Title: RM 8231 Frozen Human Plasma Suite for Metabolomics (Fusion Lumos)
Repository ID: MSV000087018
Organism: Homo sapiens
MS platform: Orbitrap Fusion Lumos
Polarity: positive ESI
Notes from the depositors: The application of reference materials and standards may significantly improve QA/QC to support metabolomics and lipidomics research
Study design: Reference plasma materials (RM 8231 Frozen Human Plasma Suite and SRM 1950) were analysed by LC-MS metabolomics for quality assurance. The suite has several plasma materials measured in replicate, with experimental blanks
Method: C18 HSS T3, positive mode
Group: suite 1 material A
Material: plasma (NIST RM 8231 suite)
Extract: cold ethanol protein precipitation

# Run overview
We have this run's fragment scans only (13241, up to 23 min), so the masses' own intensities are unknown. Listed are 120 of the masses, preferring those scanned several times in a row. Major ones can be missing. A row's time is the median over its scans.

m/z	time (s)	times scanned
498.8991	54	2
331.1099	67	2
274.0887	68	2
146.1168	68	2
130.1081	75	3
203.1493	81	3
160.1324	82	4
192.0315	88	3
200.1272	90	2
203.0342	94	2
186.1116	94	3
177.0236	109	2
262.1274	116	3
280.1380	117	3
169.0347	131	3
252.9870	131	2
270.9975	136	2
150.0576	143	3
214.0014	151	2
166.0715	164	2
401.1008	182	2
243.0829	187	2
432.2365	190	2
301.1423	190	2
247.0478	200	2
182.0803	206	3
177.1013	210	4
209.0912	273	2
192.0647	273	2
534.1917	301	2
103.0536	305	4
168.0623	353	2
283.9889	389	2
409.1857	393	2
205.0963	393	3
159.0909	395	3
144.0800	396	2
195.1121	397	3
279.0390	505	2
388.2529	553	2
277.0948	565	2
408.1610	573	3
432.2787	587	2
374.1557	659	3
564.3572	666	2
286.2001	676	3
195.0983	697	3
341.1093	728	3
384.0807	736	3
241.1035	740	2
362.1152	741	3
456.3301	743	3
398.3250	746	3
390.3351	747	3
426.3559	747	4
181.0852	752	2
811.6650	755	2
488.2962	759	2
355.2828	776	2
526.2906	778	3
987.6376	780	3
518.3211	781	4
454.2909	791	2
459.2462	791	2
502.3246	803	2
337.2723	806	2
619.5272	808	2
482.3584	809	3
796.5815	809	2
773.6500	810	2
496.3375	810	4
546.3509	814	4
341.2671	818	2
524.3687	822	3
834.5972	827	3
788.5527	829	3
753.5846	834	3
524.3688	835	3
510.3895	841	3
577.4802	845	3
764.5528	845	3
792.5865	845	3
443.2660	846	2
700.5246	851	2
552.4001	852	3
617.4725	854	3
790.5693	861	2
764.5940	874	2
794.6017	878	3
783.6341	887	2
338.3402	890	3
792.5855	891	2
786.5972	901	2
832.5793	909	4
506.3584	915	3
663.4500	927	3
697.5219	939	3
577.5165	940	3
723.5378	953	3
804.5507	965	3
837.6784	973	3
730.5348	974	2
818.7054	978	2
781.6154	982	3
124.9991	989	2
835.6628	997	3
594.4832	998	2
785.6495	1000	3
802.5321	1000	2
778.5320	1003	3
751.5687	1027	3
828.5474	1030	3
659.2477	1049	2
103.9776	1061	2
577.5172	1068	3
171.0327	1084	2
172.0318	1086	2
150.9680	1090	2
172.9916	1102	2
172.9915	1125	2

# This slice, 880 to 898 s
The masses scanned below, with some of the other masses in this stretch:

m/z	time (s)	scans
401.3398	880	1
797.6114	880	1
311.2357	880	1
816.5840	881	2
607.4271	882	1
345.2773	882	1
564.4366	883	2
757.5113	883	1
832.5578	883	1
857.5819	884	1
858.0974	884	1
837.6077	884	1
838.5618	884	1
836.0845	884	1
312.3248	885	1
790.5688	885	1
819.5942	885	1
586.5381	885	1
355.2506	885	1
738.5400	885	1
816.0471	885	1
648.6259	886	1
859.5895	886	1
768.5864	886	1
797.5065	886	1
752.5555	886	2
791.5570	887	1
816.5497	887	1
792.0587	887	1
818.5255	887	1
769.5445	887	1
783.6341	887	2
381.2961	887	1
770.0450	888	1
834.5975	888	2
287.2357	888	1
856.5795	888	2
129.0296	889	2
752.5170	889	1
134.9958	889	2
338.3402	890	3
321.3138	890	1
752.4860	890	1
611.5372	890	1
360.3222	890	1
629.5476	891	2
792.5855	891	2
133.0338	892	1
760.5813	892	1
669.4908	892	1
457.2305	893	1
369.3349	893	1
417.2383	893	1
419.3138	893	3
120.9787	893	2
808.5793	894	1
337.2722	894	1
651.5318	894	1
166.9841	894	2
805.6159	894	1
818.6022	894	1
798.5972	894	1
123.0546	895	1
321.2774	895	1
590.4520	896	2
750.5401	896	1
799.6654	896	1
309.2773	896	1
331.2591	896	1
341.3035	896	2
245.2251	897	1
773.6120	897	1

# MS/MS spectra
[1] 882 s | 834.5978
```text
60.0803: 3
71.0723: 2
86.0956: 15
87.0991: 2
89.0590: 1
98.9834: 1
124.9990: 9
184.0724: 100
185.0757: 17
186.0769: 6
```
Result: Fragments are those of a phosphatidylcholine. Mass fits PC 40:6, C48H84NO8P, as [M+H]+.
Assigned peaks:
- 86.0956: C5H12N+
- 124.9990: C2H6O4P+
- 184.0724: C5H15NO4P+

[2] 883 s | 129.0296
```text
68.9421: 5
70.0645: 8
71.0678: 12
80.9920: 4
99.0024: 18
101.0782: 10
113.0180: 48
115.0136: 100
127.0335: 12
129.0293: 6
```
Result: Likely magnesium adduct ion: MgC6H5N2+. Confidence 0.91.

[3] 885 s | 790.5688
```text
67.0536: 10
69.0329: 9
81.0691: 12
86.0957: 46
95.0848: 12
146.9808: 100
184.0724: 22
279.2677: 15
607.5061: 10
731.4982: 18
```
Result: A weak lead: PC O-36:4, C44H82NO7P, [M+Na]+. Confidence 0.53.
Assigned peaks:
- 67.0536: C5H7+
- 69.0329: C4H5O+
- 81.0691: C6H9+
- 86.0957: C5H12N+
- 95.0848: C7H11+
- 146.9808: C2H5NaO4P+

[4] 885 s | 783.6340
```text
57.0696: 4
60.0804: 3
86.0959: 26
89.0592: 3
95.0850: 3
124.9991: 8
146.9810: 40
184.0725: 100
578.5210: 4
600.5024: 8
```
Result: Likely formula C45H87N2O6P ([M+H]+, ion C45H88N2O6P+). Confidence 0.92.
Assigned peaks:
- 86.0959: C5H12N+
- 124.9991: C2H6O4P+
- 184.0725: C5H15NO4P+

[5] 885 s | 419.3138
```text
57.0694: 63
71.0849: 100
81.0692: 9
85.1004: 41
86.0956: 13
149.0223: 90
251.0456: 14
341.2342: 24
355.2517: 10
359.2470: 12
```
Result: Small ions: 86.0956 C5H12N+, 85.1004 C6H13+, 81.0692 C6H9+, 71.0849 C5H11+, 57.0694 C4H9+.

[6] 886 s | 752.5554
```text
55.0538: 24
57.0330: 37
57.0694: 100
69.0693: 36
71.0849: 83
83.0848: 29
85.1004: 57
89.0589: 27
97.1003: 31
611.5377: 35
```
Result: The ion is C43H79NO7P+. Confidence 0.92.
Assigned peaks:
- 55.0538: C4H7+
- 57.0330: C3H5O+
- 57.0694: C4H9+
- 69.0693: C5H9+
- 71.0849: C5H11+
- 83.0848: C6H11+
- 85.1004: C6H13+
- 97.1003: C7H13+

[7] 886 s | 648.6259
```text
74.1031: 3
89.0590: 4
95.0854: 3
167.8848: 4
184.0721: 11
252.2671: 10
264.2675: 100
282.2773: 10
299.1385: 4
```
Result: Lipid: Cer 18:1;O2/24:1 (C42H81NO3, [M+H]+).
Assigned peaks:
- 252.2671: C17H34N+
- 264.2675: C18H34N+
- 282.2773: C18H36NO+

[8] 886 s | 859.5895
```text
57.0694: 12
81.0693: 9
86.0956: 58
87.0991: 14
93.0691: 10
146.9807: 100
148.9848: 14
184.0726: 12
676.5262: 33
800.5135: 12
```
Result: Ion formula probably C47H85N2NaO8P+. This ion alone may not settle the call. Confidence 0.61.
Assigned peaks:
- 57.0694: C4H9+
- 81.0693: C6H9+
- 86.0956: C5H12N+
- 93.0691: C7H9+
- 146.9807: C2H5NaO4P+
- 676.5262: C44H70NO4+
- 800.5135: C44H76NNaO8P+ (C3H9N lost)

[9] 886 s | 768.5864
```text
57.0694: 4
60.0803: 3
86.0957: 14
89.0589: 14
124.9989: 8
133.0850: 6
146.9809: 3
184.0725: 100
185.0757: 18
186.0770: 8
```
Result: Appears at about the same time as scan 3, and the two masses fit one molecule, C44H82NO7P, as [M+Na]+ there and [M+H]+ here. The ion is then C44H83NO7P+.
Assigned peaks:
- 86.0957: C5H12N+
- 124.9989: C2H6O4P+
- 184.0725: C5H15NO4P+

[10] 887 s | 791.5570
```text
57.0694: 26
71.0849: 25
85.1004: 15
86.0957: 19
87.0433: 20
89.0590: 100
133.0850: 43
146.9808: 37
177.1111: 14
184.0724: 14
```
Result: Small ions: 133.0850 C6H13O3+, 89.0590 C4H9O2+, 87.0433 C4H7O2+, 86.0957 C5H12N+, 85.1004 C6H13+, 71.0849 C5H11+, 57.0694 C4H9+.

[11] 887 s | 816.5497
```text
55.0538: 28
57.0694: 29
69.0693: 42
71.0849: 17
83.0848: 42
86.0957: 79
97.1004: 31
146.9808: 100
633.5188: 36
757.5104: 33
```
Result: Small ions: 97.1004 C7H13+, 86.0957 C5H12N+, 83.0848 C6H11+, 71.0849 C5H11+, 69.0693 C5H9+, 57.0694 C4H9+, 55.0538 C4H7+.

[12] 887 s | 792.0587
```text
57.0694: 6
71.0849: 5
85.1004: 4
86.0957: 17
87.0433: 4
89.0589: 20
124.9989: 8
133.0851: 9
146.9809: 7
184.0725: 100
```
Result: Small ions: 133.0851 C6H13O3+, 89.0589 C4H9O2+, 86.0957 C5H12N+, 57.0694 C4H9+.

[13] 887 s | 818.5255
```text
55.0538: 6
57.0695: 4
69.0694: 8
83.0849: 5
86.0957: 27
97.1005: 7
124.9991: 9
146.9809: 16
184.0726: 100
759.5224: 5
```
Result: Likely the lipid PC 38:8;O (C46H76NO9P, [M+H]+). Confidence 0.89.
Assigned peaks:
- 55.0538: C4H7+
- 57.0695: C4H9+
- 69.0694: C5H9+
- 83.0849: C6H11+
- 86.0957: C5H12N+
- 97.1005: C7H13+
- 124.9991: C2H6O4P+
- 184.0726: C5H15NO4P+

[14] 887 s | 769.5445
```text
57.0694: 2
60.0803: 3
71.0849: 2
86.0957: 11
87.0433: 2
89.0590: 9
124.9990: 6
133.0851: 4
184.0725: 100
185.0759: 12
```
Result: Ion formula probably C42H78N2O8P+. Confidence 0.51.
Assigned peaks:
- 86.0957: C5H12N+
- 124.9990: C2H6O4P+
- 184.0725: C5H15NO4P+

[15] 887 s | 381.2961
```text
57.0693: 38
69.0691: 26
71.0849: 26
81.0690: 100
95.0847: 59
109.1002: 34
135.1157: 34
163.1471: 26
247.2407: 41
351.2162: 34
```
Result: Small ions: 163.1471 C12H19+, 135.1157 C10H15+, 109.1002 C8H13+, 95.0847 C7H11+, 81.0690 C6H9+, 71.0849 C5H11+, 69.0691 C5H9+, 57.0693 C4H9+. Formula candidates: C21H42NaO4+ 0.09.

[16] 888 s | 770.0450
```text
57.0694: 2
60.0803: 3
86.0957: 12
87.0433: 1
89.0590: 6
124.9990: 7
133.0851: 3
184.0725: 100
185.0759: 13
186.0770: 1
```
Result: Small ions: 89.0590 C4H9O2+, 86.0957 C5H12N+.

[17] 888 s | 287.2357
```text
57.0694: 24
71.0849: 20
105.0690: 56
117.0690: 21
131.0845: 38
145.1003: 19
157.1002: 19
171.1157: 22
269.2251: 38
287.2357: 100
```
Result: The ion is C20H31O+. Confidence 1.00.
Assigned peaks:
- 57.0694: C4H9+
- 71.0849: C5H11+
- 105.0690: C8H9+
- 117.0690: C9H9+
- 131.0845: C10H11+
- 145.1003: C11H13+
- 157.1002: C12H13+
- 171.1157: C13H15+
- 269.2251: C20H29+ (H2O lost)
- 287.2357: C20H31O+ precursor

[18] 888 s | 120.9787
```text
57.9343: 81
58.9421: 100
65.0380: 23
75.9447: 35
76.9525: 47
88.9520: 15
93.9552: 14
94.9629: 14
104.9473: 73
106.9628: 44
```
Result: Likely inorganic or metal-containing ion. Confidence 0.80.

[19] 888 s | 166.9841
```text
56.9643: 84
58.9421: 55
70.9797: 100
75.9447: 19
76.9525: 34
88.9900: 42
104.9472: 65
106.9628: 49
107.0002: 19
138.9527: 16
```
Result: Likely inorganic or metal-containing ion. Confidence 0.80.

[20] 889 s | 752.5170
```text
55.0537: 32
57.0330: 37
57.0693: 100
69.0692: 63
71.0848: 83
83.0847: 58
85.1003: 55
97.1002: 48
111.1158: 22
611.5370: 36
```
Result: Ion formula probably C40H76NNaO8P+. Confidence 0.87. Likely class: Glycerophospholipids. This ion alone may not settle the call.
Assigned peaks:
- 55.0537: C4H7+
- 57.0330: C3H5O+
- 57.0693: C4H9+
- 69.0692: C5H9+
- 71.0848: C5H11+
- 83.0847: C6H11+
- 85.1003: C6H13+
- 97.1002: C7H13+
- 111.1158: C8H15+

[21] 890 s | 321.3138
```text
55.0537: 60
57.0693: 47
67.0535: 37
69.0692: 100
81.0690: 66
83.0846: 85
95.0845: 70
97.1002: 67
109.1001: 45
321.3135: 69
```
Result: The ion is C22H41O+. Confidence 1.00.
Assigned peaks:
- 55.0537: C4H7+
- 57.0693: C4H9+
- 67.0535: C5H7+
- 69.0692: C5H9+
- 81.0690: C6H9+
- 83.0846: C6H11+
- 95.0845: C7H11+
- 97.1002: C7H13+
- 109.1001: C8H13+
- 321.3135: C22H41O+ precursor

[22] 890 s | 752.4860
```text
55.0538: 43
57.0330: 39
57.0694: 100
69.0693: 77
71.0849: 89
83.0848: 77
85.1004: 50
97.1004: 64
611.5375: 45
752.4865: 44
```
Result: Small ions: 97.1004 C7H13+, 85.1004 C6H13+, 83.0848 C6H11+, 71.0849 C5H11+, 69.0693 C5H9+, 57.0694 C4H9+, 57.0330 C3H5O+, 55.0538 C4H7+. Formula candidates: C48H66NO6+ 0.39; C36H70N3O13+ 0.18.

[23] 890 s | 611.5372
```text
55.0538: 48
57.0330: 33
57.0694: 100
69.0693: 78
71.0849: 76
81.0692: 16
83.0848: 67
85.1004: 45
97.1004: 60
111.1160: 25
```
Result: Ion formula probably C41H71O3+. This ion alone may not settle the call. Confidence 0.62.
Assigned peaks:
- 55.0538: C4H7+
- 57.0330: C3H5O+
- 57.0694: C4H9+
- 69.0693: C5H9+
- 71.0849: C5H11+
- 81.0692: C6H9+
- 83.0848: C6H11+
- 85.1004: C6H13+
- 97.1004: C7H13+
- 111.1160: C8H15+

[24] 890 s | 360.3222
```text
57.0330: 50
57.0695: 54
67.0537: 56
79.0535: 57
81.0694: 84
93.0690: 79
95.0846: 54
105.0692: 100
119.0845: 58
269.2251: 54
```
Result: The ion is C22H43NNaO+. This ion alone may not settle the call. Confidence 0.97.
Assigned peaks:
- 57.0330: C3H5O+
- 57.0695: C4H9+
- 67.0537: C5H7+
- 79.0535: C6H7+
- 81.0694: C6H9+
- 93.0690: C7H9+
- 95.0846: C7H11+
- 105.0692: C8H9+
- 119.0845: C9H11+

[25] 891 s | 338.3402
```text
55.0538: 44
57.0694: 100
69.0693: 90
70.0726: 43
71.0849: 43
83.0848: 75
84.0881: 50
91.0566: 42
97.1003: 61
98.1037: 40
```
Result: The ion is C22H44NO+. Confidence 0.97.
Assigned peaks:
- 55.0538: C4H7+
- 57.0694: C4H9+
- 69.0693: C5H9+
- 71.0849: C5H11+
- 83.0848: C6H11+
- 97.1003: C7H13+

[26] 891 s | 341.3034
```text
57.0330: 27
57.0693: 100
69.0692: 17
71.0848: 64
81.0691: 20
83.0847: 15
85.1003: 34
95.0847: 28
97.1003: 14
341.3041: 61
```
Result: Likely the lipid MG 18:0 (C21H42O4, [M+H-H2O]+). Confidence 0.81.
Assigned peaks:
- 57.0330: C3H5O+
- 57.0693: C4H9+
- 69.0692: C5H9+
- 71.0848: C5H11+
- 81.0691: C6H9+
- 83.0847: C6H11+
- 85.1003: C6H13+
- 95.0847: C7H11+
- 97.1003: C7H13+
- 341.3041: C21H41O3+ precursor

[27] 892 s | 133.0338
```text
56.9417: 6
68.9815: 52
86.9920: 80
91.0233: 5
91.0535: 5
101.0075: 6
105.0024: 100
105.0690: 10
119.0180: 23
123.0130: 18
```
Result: Likely magnesium adduct ion: MgC3H9O4+. Confidence 0.97.

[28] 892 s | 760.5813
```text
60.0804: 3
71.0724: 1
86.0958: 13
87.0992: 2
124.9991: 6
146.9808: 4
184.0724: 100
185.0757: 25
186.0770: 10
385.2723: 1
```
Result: Likely formula C42H82NO8P ([M+H]+, ion C42H83NO8P+). Confidence 0.96.
Assigned peaks:
- 86.0958: C5H12N+
- 124.9991: C2H6O4P+
- 184.0724: C5H15NO4P+

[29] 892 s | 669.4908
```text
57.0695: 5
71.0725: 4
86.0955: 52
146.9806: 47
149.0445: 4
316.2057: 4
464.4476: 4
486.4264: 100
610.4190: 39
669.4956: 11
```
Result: Likely formula C35H71N2O6P ([M+Na]+, ion C35H71N2NaO6P+). Confidence 0.96.
Assigned peaks:
- 57.0695: C4H9+
- 86.0955: C5H12N+
- 146.9806: C2H5NaO4P+
- 486.4264: C32H56NO2+
- 669.4956: C35H71N2NaO6P+ precursor

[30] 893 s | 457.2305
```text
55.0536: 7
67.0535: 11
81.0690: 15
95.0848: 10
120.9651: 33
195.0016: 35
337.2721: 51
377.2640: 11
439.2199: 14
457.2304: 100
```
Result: The ion is C21H39NaO7P+. Confidence 0.98.
Assigned peaks:
- 55.0536: C4H7+
- 67.0535: C5H7+
- 81.0690: C6H9+
- 95.0848: C7H11+
- 195.0016: C3H9NaO6P+
- 377.2640: C21H38NaO4+ (HPO3 lost)
- 439.2199: C21H37NaO6P+ (H2O lost)
- 457.2304: C21H39NaO7P+ precursor

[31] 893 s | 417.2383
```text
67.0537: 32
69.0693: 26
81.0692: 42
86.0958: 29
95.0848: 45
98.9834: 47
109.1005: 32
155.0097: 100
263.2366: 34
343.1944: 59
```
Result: Small ions: 109.1005 C8H13+, 95.0848 C7H11+, 86.0958 C5H12N+, 81.0692 C6H9+, 69.0693 C5H9+, 67.0537 C5H7+.

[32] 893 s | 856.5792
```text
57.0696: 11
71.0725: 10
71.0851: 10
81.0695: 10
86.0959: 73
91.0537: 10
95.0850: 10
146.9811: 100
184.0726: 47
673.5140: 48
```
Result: Appears at about the same time as scan 1, and the two masses fit one molecule, C48H84NO8P, as [M+H]+ there and [M+Na]+ here. So this ion is probably C48H84NNaO8P+.
Assigned peaks:
- 57.0696: C4H9+
- 71.0851: C5H11+
- 81.0695: C6H9+
- 86.0959: C5H12N+
- 91.0537: C7H7+
- 95.0850: C7H11+
- 146.9811: C2H5NaO4P+

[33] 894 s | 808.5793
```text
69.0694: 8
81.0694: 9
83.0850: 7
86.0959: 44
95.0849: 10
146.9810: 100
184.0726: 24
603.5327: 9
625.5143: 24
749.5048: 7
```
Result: Ion formula probably C44H84NNaO8P+. Confidence 0.77.
Assigned peaks:
- 69.0694: C5H9+
- 81.0694: C6H9+
- 83.0850: C6H11+
- 86.0959: C5H12N+
- 95.0849: C7H11+
- 146.9810: C2H5NaO4P+
- 625.5143: C41H69O4+
- 749.5048: C41H75NaO8P+ (C3H9N lost)

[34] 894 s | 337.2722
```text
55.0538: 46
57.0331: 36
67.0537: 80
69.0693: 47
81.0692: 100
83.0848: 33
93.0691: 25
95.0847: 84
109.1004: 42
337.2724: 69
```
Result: The ion is C21H37O3+. Confidence 1.00.
Assigned peaks:
- 55.0538: C4H7+
- 57.0331: C3H5O+
- 67.0537: C5H7+
- 69.0693: C5H9+
- 81.0692: C6H9+
- 83.0848: C6H11+
- 93.0691: C7H9+
- 95.0847: C7H11+
- 109.1004: C8H13+
- 337.2724: C21H37O3+ precursor

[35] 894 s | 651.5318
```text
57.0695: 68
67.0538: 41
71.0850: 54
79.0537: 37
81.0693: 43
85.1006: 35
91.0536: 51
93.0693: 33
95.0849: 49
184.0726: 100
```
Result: Small ions: 95.0849 C7H11+, 93.0693 C7H9+, 91.0536 C7H7+, 85.1006 C6H13+, 81.0693 C6H9+, 79.0537 C6H7+, 71.0850 C5H11+, 67.0538 C5H7+, 57.0695 C4H9+.

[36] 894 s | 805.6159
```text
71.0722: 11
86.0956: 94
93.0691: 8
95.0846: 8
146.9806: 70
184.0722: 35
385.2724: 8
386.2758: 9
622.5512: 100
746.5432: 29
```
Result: [M+Na]+ of SM 40:3;O2, C45H87N2O6P. Confidence 0.97.
Assigned peaks:
- 86.0956: C5H12N+
- 93.0691: C7H9+
- 95.0846: C7H11+
- 146.9806: C2H5NaO4P+
- 386.2758: C19H42NNaO3P+
- 622.5512: C42H72NO2+

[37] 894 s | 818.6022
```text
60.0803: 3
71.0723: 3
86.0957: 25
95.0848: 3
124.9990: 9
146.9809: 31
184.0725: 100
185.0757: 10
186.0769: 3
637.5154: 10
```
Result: Likely formula C48H84NO7P ([M+H]+, ion C48H85NO7P+). Confidence 0.87. Likely class: Glycerophospholipids.
Assigned peaks:
- 86.0957: C5H12N+
- 124.9990: C2H6O4P+
- 184.0725: C5H15NO4P+
- 637.5154: C42H69O4+

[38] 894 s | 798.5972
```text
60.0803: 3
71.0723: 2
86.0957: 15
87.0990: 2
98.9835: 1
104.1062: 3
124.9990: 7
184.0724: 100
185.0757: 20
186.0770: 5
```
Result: The ion is C45H85NO8P+. Confidence 0.99.
Assigned peaks:
- 86.0957: C5H12N+
- 124.9990: C2H6O4P+
- 184.0724: C5H15NO4P+

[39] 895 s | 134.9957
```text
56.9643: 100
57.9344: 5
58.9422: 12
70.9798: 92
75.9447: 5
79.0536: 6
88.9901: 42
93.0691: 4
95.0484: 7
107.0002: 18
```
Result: Likely calcium adduct ion: CaC2H7O4+. Confidence 0.93.

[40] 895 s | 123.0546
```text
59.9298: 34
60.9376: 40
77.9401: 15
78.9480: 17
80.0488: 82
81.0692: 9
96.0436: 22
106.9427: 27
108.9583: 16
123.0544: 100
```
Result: Nicotinamide, NC(=O)c1cccnc1; C6H6N2O, [M+H]+. No standard was run.

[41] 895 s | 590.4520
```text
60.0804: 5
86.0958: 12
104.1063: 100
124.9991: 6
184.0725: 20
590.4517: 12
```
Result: The ion is C32H65NO6P+. Confidence 0.98. Likely class: Glycerophospholipids.
Assigned peaks:
- 60.0804: C3H10N+
- 86.0958: C5H12N+
- 104.1063: C5H14NO+
- 124.9991: C2H6O4P+
- 184.0725: C5H15NO4P+
- 590.4517: C32H65NO6P+ precursor

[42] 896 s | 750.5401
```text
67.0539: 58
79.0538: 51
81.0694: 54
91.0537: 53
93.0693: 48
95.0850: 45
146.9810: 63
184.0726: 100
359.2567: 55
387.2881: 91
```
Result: The ion is C43H77NO7P+. Confidence 1.00.
Assigned peaks:
- 67.0539: C5H7+
- 79.0538: C6H7+
- 81.0694: C6H9+
- 91.0537: C7H7+
- 93.0693: C7H9+
- 95.0850: C7H11+
- 184.0726: C5H15NO4P+

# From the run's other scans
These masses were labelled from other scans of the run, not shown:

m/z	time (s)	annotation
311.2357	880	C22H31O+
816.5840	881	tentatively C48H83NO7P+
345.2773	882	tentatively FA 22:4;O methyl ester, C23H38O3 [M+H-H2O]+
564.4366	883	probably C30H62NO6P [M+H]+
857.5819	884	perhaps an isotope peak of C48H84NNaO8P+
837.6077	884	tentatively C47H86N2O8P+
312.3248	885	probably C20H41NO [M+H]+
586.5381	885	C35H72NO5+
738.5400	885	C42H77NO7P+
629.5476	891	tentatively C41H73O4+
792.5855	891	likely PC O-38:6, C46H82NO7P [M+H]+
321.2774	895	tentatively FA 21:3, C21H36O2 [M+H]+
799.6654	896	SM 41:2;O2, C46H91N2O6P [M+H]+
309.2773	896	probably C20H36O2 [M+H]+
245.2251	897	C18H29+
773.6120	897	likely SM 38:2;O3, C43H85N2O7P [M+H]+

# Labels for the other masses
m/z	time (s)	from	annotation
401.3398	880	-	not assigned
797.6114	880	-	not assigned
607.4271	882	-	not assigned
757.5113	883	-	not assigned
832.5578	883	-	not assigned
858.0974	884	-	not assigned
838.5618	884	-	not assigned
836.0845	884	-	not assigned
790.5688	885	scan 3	tentatively PC O-36:4, C44H82NO7P [M+Na]+
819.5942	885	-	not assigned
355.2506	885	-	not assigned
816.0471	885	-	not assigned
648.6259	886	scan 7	Cer 18:1;O2/24:1, C42H81NO3 [M+H]+
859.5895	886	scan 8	tentatively C47H85N2NaO8P+
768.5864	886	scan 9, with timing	probably [M+H]+ of the molecule that gives 790.5688 (tentatively PC O-36:4)
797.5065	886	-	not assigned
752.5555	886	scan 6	C43H79NO7P+
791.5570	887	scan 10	not assigned
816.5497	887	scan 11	not assigned
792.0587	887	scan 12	not assigned
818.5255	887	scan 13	likely PC 38:8;O, C46H76NO9P [M+H]+
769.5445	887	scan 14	tentatively C42H78N2O8P+
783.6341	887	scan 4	probably C45H87N2O6P [M+H]+
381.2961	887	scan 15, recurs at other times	not assigned (perhaps background, or a peak's tail)
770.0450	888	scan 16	not assigned
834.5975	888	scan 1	PC 40:6, C48H84NO8P [M+H]+
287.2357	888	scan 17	C20H31O+
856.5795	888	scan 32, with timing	probably [M+Na]+ of the molecule that gives 834.5975 (PC 40:6)
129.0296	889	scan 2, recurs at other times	probably a magnesium adduct ion (perhaps background, or a peak's tail)
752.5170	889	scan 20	tentatively C40H76NNaO8P+
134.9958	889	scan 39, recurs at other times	probably a calcium adduct ion (perhaps background, or a peak's tail)
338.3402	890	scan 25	C22H44NO+
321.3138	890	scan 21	C22H41O+
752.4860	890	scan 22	not assigned
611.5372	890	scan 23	tentatively C41H71O3+
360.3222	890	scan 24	probably C22H43NNaO+
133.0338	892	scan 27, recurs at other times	probably a magnesium adduct ion (perhaps background, or a peak's tail)
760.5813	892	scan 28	probably C42H82NO8P [M+H]+
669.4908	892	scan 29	probably C35H71N2O6P [M+Na]+
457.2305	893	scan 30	C21H39NaO7P+
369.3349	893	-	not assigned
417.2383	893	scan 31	not assigned
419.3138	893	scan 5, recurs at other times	not assigned (perhaps background, or a peak's tail)
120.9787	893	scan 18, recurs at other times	probably an inorganic or metal-containing ion (perhaps background, or a peak's tail)
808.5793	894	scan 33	tentatively C44H84NNaO8P+
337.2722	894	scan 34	C21H37O3+
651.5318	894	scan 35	not assigned
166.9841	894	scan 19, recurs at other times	probably an inorganic or metal-containing ion (perhaps background, or a peak's tail)
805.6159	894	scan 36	SM 40:3;O2, C45H87N2O6P [M+Na]+
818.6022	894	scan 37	probably C48H84NO7P [M+H]+
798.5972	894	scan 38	C45H85NO8P+
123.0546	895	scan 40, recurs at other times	likely Nicotinamide, C6H6N2O [M+H]+ (perhaps background, or a peak's tail)
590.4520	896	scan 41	C32H65NO6P+
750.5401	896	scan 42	C43H77NO7P+
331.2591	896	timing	probably [M+Na]+ of the molecule that gives 309.2773 (C20H36O2)
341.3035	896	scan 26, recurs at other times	likely MG 18:0, C21H42O4 [M+H-H2O]+ (perhaps background, or a peak's tail)

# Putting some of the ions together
- At 885 s, 2 masses probably come from one molecule, tentatively PC O-36:4 (C44H82NO7P): 790.5688 [M+Na]+ and 768.5864 [M+H]+.
- At 888 s, 2 masses probably come from one molecule, PC 40:6 (C48H84NO8P): 834.5975 [M+H]+ and 856.5795 [M+Na]+.
- At 896 s, 2 masses probably come from one molecule, C20H36O2: 309.2773 [M+H]+ and 331.2591 [M+Na]+.